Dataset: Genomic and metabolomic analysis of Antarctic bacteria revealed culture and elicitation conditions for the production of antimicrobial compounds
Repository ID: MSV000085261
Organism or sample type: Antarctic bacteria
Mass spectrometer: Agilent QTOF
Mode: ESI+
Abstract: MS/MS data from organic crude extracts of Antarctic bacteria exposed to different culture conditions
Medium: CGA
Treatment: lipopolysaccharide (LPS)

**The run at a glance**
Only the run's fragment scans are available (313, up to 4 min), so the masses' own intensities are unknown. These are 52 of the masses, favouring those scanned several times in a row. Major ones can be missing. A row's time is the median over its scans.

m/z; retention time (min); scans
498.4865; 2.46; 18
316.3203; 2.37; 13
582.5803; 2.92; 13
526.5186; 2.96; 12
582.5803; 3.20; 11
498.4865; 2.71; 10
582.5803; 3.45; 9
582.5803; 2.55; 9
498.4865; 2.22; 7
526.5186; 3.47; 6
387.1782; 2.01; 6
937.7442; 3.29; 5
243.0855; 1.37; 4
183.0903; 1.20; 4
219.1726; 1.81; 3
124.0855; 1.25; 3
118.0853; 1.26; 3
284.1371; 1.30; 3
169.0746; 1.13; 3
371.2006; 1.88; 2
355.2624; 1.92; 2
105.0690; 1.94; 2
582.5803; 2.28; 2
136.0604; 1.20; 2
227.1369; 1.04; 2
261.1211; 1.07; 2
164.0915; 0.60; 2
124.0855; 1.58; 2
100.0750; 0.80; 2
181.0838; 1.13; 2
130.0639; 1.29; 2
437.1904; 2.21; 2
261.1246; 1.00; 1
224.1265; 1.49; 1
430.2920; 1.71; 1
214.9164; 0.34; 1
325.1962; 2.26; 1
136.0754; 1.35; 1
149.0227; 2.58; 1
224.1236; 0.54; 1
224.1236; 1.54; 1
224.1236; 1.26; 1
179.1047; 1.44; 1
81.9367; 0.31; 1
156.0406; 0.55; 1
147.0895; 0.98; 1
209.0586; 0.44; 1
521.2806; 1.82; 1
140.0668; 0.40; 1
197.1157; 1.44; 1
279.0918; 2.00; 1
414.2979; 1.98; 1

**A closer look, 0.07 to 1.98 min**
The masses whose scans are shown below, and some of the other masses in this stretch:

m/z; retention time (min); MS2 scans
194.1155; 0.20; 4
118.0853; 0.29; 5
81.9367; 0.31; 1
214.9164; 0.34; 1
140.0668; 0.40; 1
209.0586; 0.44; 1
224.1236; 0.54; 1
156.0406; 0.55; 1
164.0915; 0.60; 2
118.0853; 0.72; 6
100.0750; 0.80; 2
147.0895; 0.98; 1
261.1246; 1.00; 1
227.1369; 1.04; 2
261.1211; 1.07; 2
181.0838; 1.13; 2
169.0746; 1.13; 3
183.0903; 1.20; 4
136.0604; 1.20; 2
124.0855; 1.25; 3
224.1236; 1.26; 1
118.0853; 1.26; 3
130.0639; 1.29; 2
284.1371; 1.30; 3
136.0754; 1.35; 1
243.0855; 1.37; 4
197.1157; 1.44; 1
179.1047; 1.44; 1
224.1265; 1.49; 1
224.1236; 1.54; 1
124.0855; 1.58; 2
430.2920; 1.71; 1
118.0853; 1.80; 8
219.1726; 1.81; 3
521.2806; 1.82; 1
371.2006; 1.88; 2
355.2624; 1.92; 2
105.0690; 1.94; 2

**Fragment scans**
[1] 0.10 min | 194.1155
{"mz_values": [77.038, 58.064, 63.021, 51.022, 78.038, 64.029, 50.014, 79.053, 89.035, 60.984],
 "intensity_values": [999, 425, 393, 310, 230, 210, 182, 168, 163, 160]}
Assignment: Likely formula C11H15NO2 ([M+H]+, ion C11H16NO2+). (p = 0.82).
Assigned peaks: 79.053: C6H7+; 77.038: C6H5+; 63.021: C5H3+; 58.064: C3H8N+; 51.022: C4H3+

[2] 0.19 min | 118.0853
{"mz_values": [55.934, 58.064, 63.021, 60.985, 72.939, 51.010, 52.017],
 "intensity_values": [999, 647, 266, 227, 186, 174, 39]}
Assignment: Composition C5H12NO2+; not identified further. Much of the strong signal is not assigned to this ion.

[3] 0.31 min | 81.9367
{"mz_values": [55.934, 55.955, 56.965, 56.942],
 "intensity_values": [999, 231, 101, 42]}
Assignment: Likely inorganic or metal-containing ion. (p = 0.80)

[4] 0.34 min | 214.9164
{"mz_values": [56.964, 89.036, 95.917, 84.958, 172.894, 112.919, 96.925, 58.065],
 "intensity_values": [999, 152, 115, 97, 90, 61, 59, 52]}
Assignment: Likely inorganic or metal-containing ion. (p = 0.80)

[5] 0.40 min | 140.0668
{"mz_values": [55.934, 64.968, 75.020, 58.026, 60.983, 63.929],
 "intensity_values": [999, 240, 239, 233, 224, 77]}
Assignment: Composition C5H11NNaO2+; not identified further. This ion alone may not settle the call. Much of the strong signal is not assigned to this ion.

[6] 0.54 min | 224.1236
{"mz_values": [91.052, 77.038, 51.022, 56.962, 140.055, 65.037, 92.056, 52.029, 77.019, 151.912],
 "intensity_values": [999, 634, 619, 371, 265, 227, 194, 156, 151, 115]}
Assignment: Candidate ion formulas, none certain: C7H18N3O5+ 0.16.

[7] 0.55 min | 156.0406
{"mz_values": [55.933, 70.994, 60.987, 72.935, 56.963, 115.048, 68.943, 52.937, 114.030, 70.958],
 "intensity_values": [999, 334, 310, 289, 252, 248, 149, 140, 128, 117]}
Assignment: Losses from the precursor: C2H2O to 114.030.

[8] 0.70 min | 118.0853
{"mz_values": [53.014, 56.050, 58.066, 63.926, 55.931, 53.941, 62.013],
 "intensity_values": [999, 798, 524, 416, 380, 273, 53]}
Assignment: Tentative composition C5H12NO2+. Much of the strong signal is not assigned to this ion.

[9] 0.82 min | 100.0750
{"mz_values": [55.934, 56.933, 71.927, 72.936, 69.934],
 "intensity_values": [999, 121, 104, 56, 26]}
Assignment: Tentative composition C5H10NO+. Much of the strong signal is not assigned to this ion.

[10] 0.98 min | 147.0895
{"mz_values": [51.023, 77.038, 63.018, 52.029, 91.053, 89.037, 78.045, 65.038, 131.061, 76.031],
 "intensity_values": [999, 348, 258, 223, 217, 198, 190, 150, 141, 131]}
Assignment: [M+H]+ of C9H10N2, probably Dimethylbenzimidazole, Cc1cc2nc[nH]c2cc1C. (p = 0.70).
Possible structures for C9H10N2 [M+H]+ (probability): Dimethylbenzimidazole, Cc1cc2nc[nH]c2cc1C: 70%; other: 30%
Assigned peaks: 131.061: C8H7N2+; 91.053: C7H7+; 89.037: C7H5+; 77.038: C6H5+ phenyl; 65.038: C5H5+; 51.023: C4H3+

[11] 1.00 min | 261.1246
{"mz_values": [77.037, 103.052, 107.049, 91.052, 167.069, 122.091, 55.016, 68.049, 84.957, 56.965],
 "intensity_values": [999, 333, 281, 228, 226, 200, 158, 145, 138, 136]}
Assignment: Tentatively cyclo(tyrosyl-prolyl), O=C1NC(Cc2ccc(O)cc2)C(=O)N2CCCC12 or a related isomer (C14H16N2O3, [M+H]+). (p = 0.59).
Assigned peaks: 167.069: C9H11O3+; 107.049: C7H7O+; 103.052: C8H7+; 77.037: C6H5+; 68.049: C4H6N+

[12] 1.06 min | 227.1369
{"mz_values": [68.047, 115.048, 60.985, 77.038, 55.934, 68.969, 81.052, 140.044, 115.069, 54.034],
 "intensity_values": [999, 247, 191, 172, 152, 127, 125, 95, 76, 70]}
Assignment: Composition C11H19N2O3+; not identified further. This scan alone may not settle the call.

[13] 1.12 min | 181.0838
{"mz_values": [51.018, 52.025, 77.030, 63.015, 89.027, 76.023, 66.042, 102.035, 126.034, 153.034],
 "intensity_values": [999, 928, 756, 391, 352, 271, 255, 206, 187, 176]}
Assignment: Tentative composition C10H13O3+. Much of the strong signal is not assigned to this ion.

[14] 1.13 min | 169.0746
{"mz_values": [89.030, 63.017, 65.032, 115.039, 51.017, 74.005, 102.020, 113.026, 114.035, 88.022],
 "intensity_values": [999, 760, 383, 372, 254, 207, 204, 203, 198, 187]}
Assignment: Composition C11H9N2+; not identified further. This scan alone may not settle the call. Much of the strong signal is not assigned to this ion.

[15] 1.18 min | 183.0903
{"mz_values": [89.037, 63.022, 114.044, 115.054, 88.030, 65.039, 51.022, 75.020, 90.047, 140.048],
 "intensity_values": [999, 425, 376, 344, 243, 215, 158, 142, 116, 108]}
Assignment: [M+H]+ of C12H10N2; best candidate, uncertain: Harman, Cc1nccc2c1[nH]c1ccccc12. (p = 0.53).
Possible structures for C12H10N2 [M+H]+ (probability): Harman, Cc1nccc2c1[nH]c1ccccc12: 53%; Marinoquinoline A, Cc1nc2ccccc2c2cc[nH]c12: 3%; other: 44%
Assigned peaks: 140.048: C10H6N+; 115.054: C9H7+; 89.037: C7H5+; 65.039: C5H5+; 63.022: C5H3+; 51.022: C4H3+

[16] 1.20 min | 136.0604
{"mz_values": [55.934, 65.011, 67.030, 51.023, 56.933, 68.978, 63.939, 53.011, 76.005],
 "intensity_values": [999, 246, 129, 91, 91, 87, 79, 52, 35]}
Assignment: Tentative composition C5H6N5+. Much of the strong signal is not assigned to this ion.

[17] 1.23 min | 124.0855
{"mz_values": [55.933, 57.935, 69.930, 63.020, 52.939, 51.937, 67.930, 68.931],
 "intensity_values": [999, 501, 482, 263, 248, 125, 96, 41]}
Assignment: Likely inorganic or metal-containing ion. (p = 0.80)

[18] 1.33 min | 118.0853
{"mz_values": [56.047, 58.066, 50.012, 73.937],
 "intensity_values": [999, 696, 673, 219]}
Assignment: Composition C5H12NO2+; not identified further. Much of the strong signal is not assigned to this ion.

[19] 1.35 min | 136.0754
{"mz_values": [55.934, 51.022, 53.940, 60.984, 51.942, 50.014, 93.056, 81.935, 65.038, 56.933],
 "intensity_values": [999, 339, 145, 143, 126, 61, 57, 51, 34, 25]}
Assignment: Tentative composition C8H10NO+. This scan alone may not settle the call. Much of the strong signal is not assigned to this ion.

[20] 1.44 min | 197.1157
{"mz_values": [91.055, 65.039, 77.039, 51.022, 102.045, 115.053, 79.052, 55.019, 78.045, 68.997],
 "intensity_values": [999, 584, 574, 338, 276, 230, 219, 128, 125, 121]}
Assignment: Likely formula C11H16O3 ([M+H]+, ion C11H17O3+). (p = 0.83).
Assigned peaks: 115.053: C9H7+; 91.055: C7H7+; 77.039: C6H5+; 68.997: C3HO2+; 65.039: C5H5+; 51.022: C4H3+

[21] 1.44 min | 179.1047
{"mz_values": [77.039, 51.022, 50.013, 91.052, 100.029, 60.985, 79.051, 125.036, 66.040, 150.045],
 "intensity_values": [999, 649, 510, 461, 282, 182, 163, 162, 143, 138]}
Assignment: Likely formula C11H14O2 ([M+H]+, ion C11H15O2+). This scan alone may not settle the call. (p = 0.88).
Assigned peaks: 77.039: C6H5+; 51.022: C4H3+

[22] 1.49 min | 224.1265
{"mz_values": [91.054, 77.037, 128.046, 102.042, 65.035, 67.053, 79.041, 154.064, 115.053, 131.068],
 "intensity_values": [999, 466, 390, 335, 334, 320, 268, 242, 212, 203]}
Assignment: Composition C12H18NO3+; not identified further. This scan alone may not settle the call. (p = 0.94).
Assigned peaks: 154.064: C11H8N+; 115.053: C9H7+; 91.054: C7H7+; 77.037: C6H5+; 67.053: C5H7+

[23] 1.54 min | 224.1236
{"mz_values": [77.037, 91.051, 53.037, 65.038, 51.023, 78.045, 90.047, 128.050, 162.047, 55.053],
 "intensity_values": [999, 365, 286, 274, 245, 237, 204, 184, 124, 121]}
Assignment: Fragments with one fitting formula: 55.053 C4H7+, 51.023 C4H3+. Candidate ion formulas, none certain: C7H18N3O5+ 0.14.

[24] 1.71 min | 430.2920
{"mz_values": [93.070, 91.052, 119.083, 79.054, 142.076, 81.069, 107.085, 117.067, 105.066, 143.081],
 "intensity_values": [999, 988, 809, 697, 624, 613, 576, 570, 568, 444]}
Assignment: Tentative composition C26H40NO4+.

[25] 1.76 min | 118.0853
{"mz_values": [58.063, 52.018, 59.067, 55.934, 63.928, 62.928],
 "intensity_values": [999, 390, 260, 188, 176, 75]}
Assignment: Composition C5H12NO2+; not identified further. This scan alone may not settle the call. Much of the strong signal is not assigned to this ion.

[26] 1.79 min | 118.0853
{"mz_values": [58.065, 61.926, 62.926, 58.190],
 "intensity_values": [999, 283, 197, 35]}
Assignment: Composition C5H12NO2+; not identified further. (p = 0.97).
Assigned peaks: 58.065: C3H8N+

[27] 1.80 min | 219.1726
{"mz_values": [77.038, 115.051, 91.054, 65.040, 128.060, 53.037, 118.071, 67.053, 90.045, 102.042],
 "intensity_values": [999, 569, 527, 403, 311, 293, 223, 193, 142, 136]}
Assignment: Likely formula C15H22O ([M+H]+, ion C15H23O+). This scan alone may not settle the call. (p = 0.87).
Assigned peaks: 91.054: C7H7+; 77.038: C6H5+; 67.053: C5H7+; 65.040: C5H5+; 53.037: C4H5+

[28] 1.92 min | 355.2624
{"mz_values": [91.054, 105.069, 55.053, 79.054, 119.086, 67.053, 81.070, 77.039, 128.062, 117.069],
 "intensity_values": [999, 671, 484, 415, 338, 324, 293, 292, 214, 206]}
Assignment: Tentative composition C24H35O2+. This ion alone may not settle the call. (p = 0.81).
Assigned peaks: 119.086: C9H11+; 117.069: C9H9+; 105.069: C8H9+; 91.054: C7H7+; 81.070: C6H9+; 79.054: C6H7+; 77.039: C6H5+; 67.053: C5H7+; 55.053: C4H7+

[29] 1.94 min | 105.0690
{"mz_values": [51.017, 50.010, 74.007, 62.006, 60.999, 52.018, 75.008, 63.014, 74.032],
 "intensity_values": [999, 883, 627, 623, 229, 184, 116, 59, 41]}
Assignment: Composition C8H9+; not identified further. Much of the strong signal is not assigned to this ion.

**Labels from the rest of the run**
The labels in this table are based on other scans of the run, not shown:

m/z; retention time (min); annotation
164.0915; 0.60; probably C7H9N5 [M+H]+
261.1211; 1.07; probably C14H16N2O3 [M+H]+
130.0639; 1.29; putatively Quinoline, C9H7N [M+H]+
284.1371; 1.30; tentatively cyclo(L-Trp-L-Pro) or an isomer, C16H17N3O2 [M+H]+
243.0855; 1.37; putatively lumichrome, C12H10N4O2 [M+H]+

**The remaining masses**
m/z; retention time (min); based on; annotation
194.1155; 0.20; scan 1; probably C11H15NO2 [M+H]+
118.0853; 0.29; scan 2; probably C5H12NO2+ (the spectrum may be mixed)
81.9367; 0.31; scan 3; probably an inorganic or metal-containing ion
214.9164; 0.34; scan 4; probably an inorganic or metal-containing ion
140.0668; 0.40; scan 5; probably C5H11NNaO2+ (the spectrum may be mixed)
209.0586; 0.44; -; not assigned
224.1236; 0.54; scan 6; not assigned
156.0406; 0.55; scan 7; not assigned
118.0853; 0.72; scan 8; tentatively C5H12NO2+ (the spectrum may be mixed)
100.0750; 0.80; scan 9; tentatively C5H10NO+ (the spectrum may be mixed)
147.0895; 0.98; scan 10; likely Dimethylbenzimidazole, C9H10N2 [M+H]+
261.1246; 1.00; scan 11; tentatively cyclo(tyrosyl-prolyl) or an isomer, C14H16N2O3 [M+H]+
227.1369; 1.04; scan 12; probably C11H19N2O3+
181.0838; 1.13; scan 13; tentatively C10H13O3+ (the spectrum may be mixed)
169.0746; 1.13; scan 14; probably C11H9N2+ (the spectrum may be mixed)
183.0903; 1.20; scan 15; tentatively Harman, C12H10N2 [M+H]+
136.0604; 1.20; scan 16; tentatively C5H6N5+ (the spectrum may be mixed)
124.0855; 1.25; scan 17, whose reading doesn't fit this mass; not assigned
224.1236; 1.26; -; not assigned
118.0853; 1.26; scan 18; probably C5H12NO2+ (the spectrum may be mixed)
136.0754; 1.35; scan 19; tentatively C8H10NO+ (the spectrum may be mixed)
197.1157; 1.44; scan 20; probably C11H16O3 [M+H]+
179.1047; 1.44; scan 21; probably C11H14O2 [M+H]+
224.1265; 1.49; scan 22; probably C12H18NO3+
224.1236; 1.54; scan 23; not assigned
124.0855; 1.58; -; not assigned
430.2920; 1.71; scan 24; tentatively C26H40NO4+
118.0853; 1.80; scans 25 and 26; probably C5H12NO2+ (the spectrum may be mixed)
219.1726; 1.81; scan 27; probably C15H22O [M+H]+
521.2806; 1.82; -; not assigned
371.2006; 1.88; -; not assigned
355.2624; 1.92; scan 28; tentatively C24H35O2+
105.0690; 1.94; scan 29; probably C8H9+ (the spectrum may be mixed)